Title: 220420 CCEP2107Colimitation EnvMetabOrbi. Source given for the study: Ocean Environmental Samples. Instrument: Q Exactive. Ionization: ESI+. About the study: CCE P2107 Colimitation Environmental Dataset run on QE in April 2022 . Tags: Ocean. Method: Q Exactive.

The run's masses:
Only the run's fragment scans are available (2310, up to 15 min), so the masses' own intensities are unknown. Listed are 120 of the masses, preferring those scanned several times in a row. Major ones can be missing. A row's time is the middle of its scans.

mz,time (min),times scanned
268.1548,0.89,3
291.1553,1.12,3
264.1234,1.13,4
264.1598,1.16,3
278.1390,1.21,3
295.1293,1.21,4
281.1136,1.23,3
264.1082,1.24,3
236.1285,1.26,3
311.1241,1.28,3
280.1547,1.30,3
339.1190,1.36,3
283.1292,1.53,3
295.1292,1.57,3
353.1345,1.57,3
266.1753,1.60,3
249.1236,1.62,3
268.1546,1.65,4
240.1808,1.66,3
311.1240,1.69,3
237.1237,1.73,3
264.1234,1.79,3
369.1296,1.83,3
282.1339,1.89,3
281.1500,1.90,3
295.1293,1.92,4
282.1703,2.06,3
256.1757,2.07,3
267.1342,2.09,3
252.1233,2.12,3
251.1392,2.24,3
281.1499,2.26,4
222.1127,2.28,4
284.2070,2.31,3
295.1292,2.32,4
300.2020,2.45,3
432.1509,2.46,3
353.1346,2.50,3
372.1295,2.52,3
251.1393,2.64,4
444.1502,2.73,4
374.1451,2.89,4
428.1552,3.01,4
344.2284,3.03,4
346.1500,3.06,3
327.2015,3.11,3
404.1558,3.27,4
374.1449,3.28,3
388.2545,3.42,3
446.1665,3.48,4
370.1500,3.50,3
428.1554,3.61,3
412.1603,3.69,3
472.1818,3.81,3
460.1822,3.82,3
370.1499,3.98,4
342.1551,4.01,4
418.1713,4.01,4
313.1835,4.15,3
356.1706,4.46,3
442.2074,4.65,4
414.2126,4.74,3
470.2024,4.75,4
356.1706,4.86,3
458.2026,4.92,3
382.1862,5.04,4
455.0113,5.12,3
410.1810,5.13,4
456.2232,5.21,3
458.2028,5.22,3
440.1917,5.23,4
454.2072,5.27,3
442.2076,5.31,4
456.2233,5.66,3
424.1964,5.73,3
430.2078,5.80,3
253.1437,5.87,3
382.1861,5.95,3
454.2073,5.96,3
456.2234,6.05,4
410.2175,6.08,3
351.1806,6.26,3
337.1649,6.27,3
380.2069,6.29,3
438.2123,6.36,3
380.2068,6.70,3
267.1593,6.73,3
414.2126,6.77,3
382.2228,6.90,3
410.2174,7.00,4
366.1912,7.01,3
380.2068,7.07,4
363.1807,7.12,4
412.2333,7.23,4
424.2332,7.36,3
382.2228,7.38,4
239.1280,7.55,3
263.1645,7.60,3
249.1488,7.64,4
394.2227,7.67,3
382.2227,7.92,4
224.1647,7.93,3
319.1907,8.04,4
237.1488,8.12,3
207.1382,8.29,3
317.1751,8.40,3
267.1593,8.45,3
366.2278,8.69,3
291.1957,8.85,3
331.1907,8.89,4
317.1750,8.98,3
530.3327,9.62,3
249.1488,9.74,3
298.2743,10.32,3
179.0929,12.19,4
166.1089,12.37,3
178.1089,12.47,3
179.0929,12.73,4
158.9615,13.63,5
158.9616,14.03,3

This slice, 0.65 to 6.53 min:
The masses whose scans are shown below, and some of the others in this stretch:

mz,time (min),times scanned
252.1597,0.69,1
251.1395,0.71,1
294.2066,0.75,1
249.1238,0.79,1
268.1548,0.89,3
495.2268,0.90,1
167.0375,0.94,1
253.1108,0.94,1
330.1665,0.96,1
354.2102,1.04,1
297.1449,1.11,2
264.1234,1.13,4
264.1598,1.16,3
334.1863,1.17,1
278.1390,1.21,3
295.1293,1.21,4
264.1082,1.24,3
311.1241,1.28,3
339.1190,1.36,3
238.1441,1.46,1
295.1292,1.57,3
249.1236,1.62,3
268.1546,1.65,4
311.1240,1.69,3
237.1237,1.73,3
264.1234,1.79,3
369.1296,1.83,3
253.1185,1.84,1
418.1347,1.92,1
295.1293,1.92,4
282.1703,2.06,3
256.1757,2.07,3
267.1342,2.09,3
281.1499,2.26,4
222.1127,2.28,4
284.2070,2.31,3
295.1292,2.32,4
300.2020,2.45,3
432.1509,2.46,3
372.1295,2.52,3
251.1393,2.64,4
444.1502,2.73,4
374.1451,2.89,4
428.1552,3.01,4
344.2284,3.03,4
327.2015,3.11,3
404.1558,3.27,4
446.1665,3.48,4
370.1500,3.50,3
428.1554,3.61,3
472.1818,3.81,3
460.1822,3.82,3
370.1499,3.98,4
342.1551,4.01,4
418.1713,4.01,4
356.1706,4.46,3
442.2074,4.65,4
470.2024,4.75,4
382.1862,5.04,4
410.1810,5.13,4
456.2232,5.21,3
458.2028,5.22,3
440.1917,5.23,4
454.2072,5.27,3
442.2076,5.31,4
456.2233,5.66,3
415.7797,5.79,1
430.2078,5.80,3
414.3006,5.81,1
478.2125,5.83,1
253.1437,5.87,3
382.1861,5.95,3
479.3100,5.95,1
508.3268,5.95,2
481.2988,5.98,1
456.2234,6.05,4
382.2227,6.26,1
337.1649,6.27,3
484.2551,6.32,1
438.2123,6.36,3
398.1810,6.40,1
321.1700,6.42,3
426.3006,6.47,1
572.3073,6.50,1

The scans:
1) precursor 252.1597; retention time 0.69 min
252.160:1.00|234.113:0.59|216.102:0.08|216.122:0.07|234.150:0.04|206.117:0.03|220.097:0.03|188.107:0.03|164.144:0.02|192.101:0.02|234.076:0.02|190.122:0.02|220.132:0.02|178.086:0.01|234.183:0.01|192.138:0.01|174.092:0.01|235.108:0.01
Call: Tentative composition C14H22NO3+.

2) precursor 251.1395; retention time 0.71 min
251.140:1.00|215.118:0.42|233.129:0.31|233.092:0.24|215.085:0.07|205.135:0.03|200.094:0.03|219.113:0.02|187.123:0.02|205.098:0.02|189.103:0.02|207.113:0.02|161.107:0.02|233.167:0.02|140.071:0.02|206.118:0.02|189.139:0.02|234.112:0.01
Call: C13H19N2O3+; most likely C13H18N2O3 as [M+H]+. No structure assigned. (p = 0.75).
Peaks:
  251.140 precursor
  233.129 C13H17N2O2+ (loss of H2O)
  219.113 C12H15N2O2+ (loss of CH4O)
  215.118 C13H15N2O+ (loss of 2 H2O)
  207.113 C11H15N2O2+ (loss of C2H4O)
  205.098 C11H13N2O2+ (loss of C2H6O)
  189.103 C11H13N2O+ (loss of C2H6O2)
  187.123 C12H15N2+ (loss of CH2O2 + H2O)
  161.107 C10H13N2+ (loss of C3H6O3)

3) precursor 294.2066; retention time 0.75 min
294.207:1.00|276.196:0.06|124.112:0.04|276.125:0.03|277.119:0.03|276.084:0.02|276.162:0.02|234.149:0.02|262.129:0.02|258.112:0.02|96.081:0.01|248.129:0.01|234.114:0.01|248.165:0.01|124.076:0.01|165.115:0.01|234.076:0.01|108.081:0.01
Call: Tentative composition C17H28NO3+. (p = 0.80).
Peaks:
  294.207 precursor
  276.196 C17H26NO2+ (loss of H2O)
  248.165 C15H22NO2+ (loss of C2H6O)
  234.149 C14H20NO2+ (loss of C3H8O)
  165.115 C10H15NO+•
  124.112 C8H14N+
  124.076 C7H10NO+
  108.081 C7H10N+
  96.081 C6H10N+

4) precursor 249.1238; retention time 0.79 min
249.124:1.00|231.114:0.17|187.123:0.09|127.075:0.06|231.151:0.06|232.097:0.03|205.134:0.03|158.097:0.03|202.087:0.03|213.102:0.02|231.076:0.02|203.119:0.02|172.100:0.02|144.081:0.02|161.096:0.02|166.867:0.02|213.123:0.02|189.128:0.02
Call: C13H17N2O3+; most likely C13H16N2O3 as [M+H]+. No structure assigned. (p = 0.81).
Peaks:
  249.124 precursor
  232.097 C13H14NO3+ (loss of NH3)
  231.114 C13H15N2O2+ (loss of H2O)
  213.102 C13H13N2O+ (loss of 2 H2O)
  205.134 C12H17N2O+ (loss of CO2)
  203.119 C12H15N2O+ (loss of CH2O2)
  202.087 C12H12NO2+ (loss of CH5NO)
  187.123 C12H15N2+ (loss of CH2O3)
  172.100 C11H12N2+•
  161.096 C11H13O+ (loss of C2H4N2O2)
  158.097 C11H12N+ (loss of C2H5NO3)
  144.081 C10H10N+
  127.075 C7H11O2+

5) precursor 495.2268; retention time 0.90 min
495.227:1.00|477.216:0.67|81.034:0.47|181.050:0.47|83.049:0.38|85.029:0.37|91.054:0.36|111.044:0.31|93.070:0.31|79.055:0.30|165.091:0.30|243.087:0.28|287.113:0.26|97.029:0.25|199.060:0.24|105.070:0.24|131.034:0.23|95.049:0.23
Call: Losses from the precursor: H2O to 477.216. Candidate ion formulas, none certain: C22H39O10S+, score 0.90. Under C22H39O10S+: fragment formulas: 477.216 C22H37O9S+, 287.113 C13H19O7+, 243.087 C11H15O6+, 199.060 C9H11O5+, 181.050 C9H9O4+, 165.091 C10H13O2+, 131.034 C5H7O4+, 111.044 C6H7O2+, 105.070 C8H9+, 97.029 C5H5O2+, 95.049 C6H7O+, 93.070 C7H9+, 91.054 C7H7+, 85.029 C4H5O2+, 83.049 C5H7O+, 81.034 C5H5O+, 79.055 C6H7+. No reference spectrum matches.

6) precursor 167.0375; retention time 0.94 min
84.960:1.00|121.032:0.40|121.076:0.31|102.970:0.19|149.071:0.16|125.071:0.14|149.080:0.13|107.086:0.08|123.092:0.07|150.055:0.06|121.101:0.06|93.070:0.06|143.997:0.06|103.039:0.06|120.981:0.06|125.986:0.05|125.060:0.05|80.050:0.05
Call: Tentative composition C5H11O4S+.

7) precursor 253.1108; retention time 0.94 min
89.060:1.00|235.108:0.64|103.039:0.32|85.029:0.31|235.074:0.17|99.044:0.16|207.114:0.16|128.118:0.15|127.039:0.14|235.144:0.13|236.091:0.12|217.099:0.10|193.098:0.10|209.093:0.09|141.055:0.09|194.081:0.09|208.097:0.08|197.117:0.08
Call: Low-mass fragments fit 128.118 C6H14N3+, 103.039 C4H7O3+, 89.060 C4H9O2+. No confident formula. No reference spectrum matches.

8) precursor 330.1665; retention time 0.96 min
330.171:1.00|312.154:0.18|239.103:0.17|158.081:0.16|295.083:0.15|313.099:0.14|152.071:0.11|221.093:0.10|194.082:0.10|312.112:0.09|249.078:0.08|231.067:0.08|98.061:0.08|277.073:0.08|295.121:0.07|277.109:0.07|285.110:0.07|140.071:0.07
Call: Losses from the precursor: C3H9NO2 to 239.103. Low-mass fragments fit 158.081 C7H12NO3+, 152.071 C8H10NO2+, 140.071 C7H10NO2+, 98.061 C5H8NO+. No confident formula. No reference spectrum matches.

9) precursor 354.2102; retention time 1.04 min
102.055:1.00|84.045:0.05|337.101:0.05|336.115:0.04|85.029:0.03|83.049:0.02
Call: Candidate ion formulas, none certain: C19H32NO3S+, score 0.57. The first would be C19H31NO3S as [M+H]+. Under C19H32NO3S+: assigned ions: 102.055 C4H8NO2+, 84.045 C4H6NO+. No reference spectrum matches.

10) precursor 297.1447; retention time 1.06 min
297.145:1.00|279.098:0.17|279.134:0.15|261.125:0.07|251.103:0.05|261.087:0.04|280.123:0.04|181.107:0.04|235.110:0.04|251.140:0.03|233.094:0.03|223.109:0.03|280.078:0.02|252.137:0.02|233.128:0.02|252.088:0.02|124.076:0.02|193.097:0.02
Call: Tentative composition C14H21N2O5+. This ion alone may not settle the call. (p = 0.71).
Peaks:
  297.145 precursor
  279.134 C14H19N2O4+ (loss of H2O)
  261.125 C14H17N2O3+ (loss of 2 H2O)
  252.088 C12H14NO5+ (loss of C2H7N)
  251.140 C13H19N2O3+ (loss of CH2O2)
  251.103 C12H15N2O4+ (loss of C2H6O)
  233.128 C13H17N2O2+ (loss of CH2O2 + H2O)
  223.109 C11H15N2O3+ (loss of C3H6O2)
  193.097 C10H13N2O2+
  181.107 C7H17O5+
  124.076 C7H10NO+

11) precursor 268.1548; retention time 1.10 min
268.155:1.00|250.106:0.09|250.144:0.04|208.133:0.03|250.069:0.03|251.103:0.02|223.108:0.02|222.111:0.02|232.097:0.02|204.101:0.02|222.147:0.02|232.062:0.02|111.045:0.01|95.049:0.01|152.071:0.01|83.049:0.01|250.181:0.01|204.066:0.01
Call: C14H22NO4+; most likely C14H21NO4 as [M+H]+. No structure assigned.

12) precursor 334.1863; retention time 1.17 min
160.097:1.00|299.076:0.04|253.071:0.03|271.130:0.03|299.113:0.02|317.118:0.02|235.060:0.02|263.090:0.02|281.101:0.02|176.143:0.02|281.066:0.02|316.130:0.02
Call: Tentative composition C15H28NO7+. This ion alone may not settle the call. (p = 0.69).
Peaks:
  160.097 C7H14NO3+

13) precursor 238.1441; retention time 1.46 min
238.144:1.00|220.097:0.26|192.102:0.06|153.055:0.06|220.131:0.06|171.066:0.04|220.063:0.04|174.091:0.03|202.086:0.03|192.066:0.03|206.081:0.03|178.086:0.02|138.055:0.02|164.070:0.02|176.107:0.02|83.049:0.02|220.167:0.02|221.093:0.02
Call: Tentative composition C13H20NO3+.

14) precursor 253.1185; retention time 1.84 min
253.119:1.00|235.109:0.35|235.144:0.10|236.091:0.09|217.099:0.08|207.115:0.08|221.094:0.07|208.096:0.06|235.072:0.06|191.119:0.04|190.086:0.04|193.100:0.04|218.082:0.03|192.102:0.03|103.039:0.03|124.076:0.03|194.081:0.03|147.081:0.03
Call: C12H17N2O4+; most likely C12H16N2O4 as [M+H]+. No structure assigned.

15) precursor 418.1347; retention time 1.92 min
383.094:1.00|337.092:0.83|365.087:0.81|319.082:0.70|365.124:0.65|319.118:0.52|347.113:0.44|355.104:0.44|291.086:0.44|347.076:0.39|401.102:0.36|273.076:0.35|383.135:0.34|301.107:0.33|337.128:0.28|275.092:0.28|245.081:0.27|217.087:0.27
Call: Tentative composition C17H24NO11+. (p = 0.85).
Peaks:
  365.087 C17H17O9+ (loss of 2 H2O + NH3)
  355.104 C16H19O9+ (loss of CH5NO2)
  347.076 C17H15O8+
  337.092 C16H17O8+
  319.082 C16H15O7+
  291.086 C15H15O6+
  275.092 C15H15O5+
  273.076 C15H13O5+
  245.081 C14H13O4+
  217.087 C13H13O3+

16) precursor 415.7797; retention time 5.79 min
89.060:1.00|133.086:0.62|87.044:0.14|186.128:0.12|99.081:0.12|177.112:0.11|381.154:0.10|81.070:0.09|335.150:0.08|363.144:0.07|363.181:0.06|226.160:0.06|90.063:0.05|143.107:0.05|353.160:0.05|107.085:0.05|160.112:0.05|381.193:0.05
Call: Low-mass fragments fit 143.107 C8H15O2+, 99.081 C6H11O+, 89.060 C4H9O2+, 87.044 C4H7O2+, 81.070 C6H9+. No confident formula. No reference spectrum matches.

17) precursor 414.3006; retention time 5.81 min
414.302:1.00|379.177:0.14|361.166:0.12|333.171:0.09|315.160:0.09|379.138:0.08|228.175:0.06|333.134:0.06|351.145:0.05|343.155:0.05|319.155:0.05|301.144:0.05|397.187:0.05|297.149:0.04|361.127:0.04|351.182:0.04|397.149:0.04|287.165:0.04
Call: No confident formula. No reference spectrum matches.

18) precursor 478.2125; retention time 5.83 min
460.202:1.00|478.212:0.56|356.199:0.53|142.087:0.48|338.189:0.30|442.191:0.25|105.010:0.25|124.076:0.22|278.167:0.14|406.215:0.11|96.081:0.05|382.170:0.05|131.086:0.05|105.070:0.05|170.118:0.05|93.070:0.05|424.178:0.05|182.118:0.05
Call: Losses from the precursor: H2O to 460.202, 2 H2O to 442.191. Low-mass fragments fit 170.118 C9H16NO2+, 142.087 C7H12NO2+, 131.086 C10H11+, 124.076 C7H10NO+, 105.070 C8H9+, 96.081 C6H10N+. Candidate ion formulas, none certain: C23H38Cl2NO5+, score 0.12. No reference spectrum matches.

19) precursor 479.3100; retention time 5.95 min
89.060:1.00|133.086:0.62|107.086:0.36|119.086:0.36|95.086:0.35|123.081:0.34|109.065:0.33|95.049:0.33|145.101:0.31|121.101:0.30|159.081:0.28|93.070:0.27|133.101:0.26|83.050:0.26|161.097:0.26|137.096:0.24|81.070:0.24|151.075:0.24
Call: Low-mass fragments fit 137.096 C9H13O+, 123.081 C8H11O+, 119.086 C9H11+, 109.065 C7H9O+, 107.086 C8H11+, 95.086 C7H11+, 95.049 C6H7O+, 93.070 C7H9+, 89.060 C4H9O2+, 83.050 C5H7O+, 81.070 C6H9+. Candidate ion formulas, none certain: C24H44N2NaO6+, score 0.15. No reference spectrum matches.

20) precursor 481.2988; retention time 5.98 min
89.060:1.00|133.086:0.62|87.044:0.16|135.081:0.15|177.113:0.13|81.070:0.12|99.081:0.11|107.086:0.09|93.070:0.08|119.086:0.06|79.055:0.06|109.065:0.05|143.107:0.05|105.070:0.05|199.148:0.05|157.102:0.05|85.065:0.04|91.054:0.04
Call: Low-mass fragments fit 119.086 C9H11+, 109.065 C7H9O+, 107.086 C8H11+, 99.081 C6H11O+, 93.070 C7H9+, 89.060 C4H9O2+, 87.044 C4H7O2+, 81.070 C6H9+, 79.055 C6H7+. No confident formula. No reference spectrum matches.

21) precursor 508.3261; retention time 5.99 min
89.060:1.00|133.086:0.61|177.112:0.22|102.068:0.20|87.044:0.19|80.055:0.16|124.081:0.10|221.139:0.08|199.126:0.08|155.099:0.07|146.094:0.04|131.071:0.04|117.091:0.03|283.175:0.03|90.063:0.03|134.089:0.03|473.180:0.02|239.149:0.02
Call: The ion is C28H46NO7+. A better scan would help confirm this. (p = 0.92).
Peaks:
  131.071 C6H11O3+
  87.044 C4H7O2+

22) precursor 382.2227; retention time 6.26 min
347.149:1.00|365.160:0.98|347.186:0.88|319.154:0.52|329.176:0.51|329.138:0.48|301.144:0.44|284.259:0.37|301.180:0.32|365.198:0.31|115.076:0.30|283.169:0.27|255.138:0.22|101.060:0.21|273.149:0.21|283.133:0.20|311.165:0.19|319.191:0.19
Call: C20H32NO6+; most likely C20H28O6 as [M+NH4]+. No structure assigned. (p = 0.97).
Peaks:
  365.198 C20H29O6+ (loss of NH3)
  347.186 C20H27O5+ (loss of H2O + NH3)
  329.176 C20H25O4+ (loss of 2 H2O + NH3)
  319.191 C19H27O4+ (loss of CH5NO2)
  319.154 C18H23O5+
  311.165 C20H23O3+
  301.180 C19H25O3+
  301.144 C18H21O4+
  283.169 C19H23O2+
  283.133 C18H19O3+
  273.149 C17H21O3+
  255.138 C17H19O2+
  115.076 C6H11O2+
  101.060 C5H9O2+

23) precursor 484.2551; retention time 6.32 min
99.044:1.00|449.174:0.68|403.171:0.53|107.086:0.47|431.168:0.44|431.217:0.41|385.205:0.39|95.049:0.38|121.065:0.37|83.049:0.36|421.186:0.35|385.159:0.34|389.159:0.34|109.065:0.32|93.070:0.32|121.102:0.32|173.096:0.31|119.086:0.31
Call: Tentative composition C24H38NO9+. (p = 0.56).
Peaks:
  431.217 C20H33NO9+•
  421.186 C22H29O8+
  389.159 C21H25O7+
  173.096 C12H13O+
  121.065 C8H9O+
  119.086 C9H11+
  109.065 C7H9O+
  107.086 C8H11+
  99.044 C5H7O2+
  95.049 C6H7O+
  93.070 C7H9+
  83.049 C5H7O+

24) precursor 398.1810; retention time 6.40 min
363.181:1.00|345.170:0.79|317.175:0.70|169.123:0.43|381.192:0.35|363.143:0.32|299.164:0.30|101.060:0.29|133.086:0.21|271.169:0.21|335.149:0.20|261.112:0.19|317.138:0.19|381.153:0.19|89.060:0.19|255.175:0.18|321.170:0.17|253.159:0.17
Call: C19H28NO8+; most likely C19H24O8 as [M+NH4]+. No structure assigned. (p = 0.91).
Peaks:
  335.149 C18H23O6+ (loss of CH5NO2)
  321.170 C18H25O5+ (loss of CH3NO3)
  317.138 C18H21O5+
  271.169 C18H23O2+
  261.112 C15H17O4+
  255.175 C18H23O+
  253.159 C18H21O+
  169.123 C10H17O2+
  101.060 C5H9O2+
  89.060 C4H9O2+

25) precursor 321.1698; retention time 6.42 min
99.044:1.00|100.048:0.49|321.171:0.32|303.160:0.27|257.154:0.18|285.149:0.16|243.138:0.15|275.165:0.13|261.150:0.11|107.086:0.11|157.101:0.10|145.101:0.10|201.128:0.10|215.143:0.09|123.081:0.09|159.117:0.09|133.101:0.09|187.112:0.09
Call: C18H25O5+; most likely C18H24O5 as [M+H]+. No structure assigned. (p = 0.85).
Peaks:
  321.171 precursor
  303.160 C18H23O4+ (loss of H2O)
  285.149 C18H21O3+ (loss of 2 H2O)
  275.165 C17H23O3+ (loss of CH2O2)
  261.150 C16H21O3+ (loss of C2H4O2)
  257.154 C17H21O2+ (loss of CH2O2 + H2O)
  243.138 C16H19O2+ (loss of C2H6O3)
  215.143 C15H19O+
  201.128 C14H17O+
  187.112 C13H15O+
  159.117 C12H15+
  157.101 C12H13+
  123.081 C8H11O+
  107.086 C8H11+
  99.044 C5H7O2+

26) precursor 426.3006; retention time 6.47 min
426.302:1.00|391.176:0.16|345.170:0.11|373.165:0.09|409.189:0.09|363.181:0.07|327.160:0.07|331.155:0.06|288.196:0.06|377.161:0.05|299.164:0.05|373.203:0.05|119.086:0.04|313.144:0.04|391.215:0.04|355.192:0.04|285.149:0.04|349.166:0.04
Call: Low-mass fragments fit 119.086 C9H11+. No confident formula. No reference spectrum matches.

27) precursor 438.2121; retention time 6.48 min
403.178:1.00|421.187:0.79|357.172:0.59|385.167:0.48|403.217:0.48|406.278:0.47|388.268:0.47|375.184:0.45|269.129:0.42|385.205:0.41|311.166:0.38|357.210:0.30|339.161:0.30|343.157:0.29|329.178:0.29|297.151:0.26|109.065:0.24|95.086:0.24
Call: The ion is C22H32NO8+. A better scan would help confirm this.

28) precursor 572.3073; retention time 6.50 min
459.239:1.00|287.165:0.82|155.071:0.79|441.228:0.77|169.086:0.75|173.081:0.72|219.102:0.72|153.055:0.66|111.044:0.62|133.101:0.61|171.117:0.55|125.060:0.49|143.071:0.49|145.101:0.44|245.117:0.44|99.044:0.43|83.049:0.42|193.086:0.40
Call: C28H46NO11+; most likely C28H42O11 as [M+NH4]+. No structure assigned. (p = 0.88).
Peaks:
  459.239 C26H35O7+
  441.228 C26H33O6+
  287.165 C18H23O3+
  245.117 C15H17O3+
  219.102 C13H15O3+
  193.086 C11H13O3+
  173.081 C8H13O4+
  171.117 C13H15+
  169.086 C9H13O3+
  155.071 C8H11O3+
  153.055 C8H9O3+
  143.071 C7H11O3+
  125.060 C7H9O2+
  111.044 C6H7O2+
  99.044 C5H7O2+
  83.049 C5H7O+

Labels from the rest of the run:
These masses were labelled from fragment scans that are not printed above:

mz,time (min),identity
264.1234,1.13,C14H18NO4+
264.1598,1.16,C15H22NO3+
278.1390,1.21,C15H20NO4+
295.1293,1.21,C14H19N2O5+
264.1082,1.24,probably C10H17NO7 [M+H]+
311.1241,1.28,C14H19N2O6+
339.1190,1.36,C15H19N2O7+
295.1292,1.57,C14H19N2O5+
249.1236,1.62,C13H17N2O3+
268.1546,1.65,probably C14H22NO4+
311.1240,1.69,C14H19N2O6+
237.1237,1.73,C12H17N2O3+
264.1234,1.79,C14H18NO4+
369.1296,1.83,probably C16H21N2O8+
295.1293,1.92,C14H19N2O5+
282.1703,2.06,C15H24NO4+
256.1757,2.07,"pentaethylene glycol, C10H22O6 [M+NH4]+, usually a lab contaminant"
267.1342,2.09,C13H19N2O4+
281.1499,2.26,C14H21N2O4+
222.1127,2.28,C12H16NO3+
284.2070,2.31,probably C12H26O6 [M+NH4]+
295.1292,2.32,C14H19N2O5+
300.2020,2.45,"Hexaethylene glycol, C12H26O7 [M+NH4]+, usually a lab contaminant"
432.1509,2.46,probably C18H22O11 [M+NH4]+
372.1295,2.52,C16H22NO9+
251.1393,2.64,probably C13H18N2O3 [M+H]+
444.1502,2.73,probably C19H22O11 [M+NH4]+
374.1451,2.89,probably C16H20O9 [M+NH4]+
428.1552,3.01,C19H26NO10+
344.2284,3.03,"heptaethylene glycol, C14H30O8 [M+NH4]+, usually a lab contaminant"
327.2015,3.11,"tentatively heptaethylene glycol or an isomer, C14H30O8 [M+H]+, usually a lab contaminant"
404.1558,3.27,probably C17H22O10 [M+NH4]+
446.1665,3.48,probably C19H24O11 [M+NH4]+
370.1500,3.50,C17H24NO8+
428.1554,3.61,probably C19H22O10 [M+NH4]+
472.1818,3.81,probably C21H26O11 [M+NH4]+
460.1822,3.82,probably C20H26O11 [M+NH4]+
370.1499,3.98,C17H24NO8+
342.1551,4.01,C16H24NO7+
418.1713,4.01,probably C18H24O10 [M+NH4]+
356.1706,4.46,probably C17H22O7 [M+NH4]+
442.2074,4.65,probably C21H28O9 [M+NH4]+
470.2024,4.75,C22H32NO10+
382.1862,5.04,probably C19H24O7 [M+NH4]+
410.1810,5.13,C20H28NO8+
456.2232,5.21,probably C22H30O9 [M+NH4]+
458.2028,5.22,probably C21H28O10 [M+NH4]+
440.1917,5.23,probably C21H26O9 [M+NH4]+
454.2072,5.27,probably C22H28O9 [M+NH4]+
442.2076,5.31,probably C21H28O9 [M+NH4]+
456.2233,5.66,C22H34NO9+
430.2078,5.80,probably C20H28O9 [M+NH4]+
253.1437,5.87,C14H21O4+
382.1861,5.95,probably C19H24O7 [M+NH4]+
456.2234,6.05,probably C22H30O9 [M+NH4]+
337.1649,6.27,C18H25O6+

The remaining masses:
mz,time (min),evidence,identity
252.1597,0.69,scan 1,tentatively C14H22NO3+
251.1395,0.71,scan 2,probably C13H18N2O3 [M+H]+
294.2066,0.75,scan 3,tentatively C17H28NO3+
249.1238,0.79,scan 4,probably C13H16N2O3 [M+H]+
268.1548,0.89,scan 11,probably C14H21NO4 [M+H]+
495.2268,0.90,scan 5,unknown
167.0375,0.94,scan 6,tentatively C5H11O4S+
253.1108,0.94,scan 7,unknown
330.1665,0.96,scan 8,unknown
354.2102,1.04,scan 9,unknown
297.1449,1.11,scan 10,tentatively C14H21N2O5+
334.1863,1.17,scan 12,tentatively C15H28NO7+
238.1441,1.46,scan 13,tentatively C13H20NO3+
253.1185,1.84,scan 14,probably C12H16N2O4 [M+H]+
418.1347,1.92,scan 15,tentatively C17H24NO11+
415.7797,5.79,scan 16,unknown
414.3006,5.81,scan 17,unknown
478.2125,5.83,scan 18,unknown
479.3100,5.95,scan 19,unknown
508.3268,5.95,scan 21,probably C28H46NO7+
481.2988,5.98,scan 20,unknown
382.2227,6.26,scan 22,probably C20H28O6 [M+NH4]+
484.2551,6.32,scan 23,tentatively C24H38NO9+
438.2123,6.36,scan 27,probably C22H32NO8+
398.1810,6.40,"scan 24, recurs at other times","probably C19H24O8 [M+NH4]+ (perhaps background, or a peak's tail)"
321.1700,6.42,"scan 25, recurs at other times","probably C18H24O5 [M+H]+ (perhaps background, or a peak's tail)"
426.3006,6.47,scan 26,unknown
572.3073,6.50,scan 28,probably C28H42O11 [M+NH4]+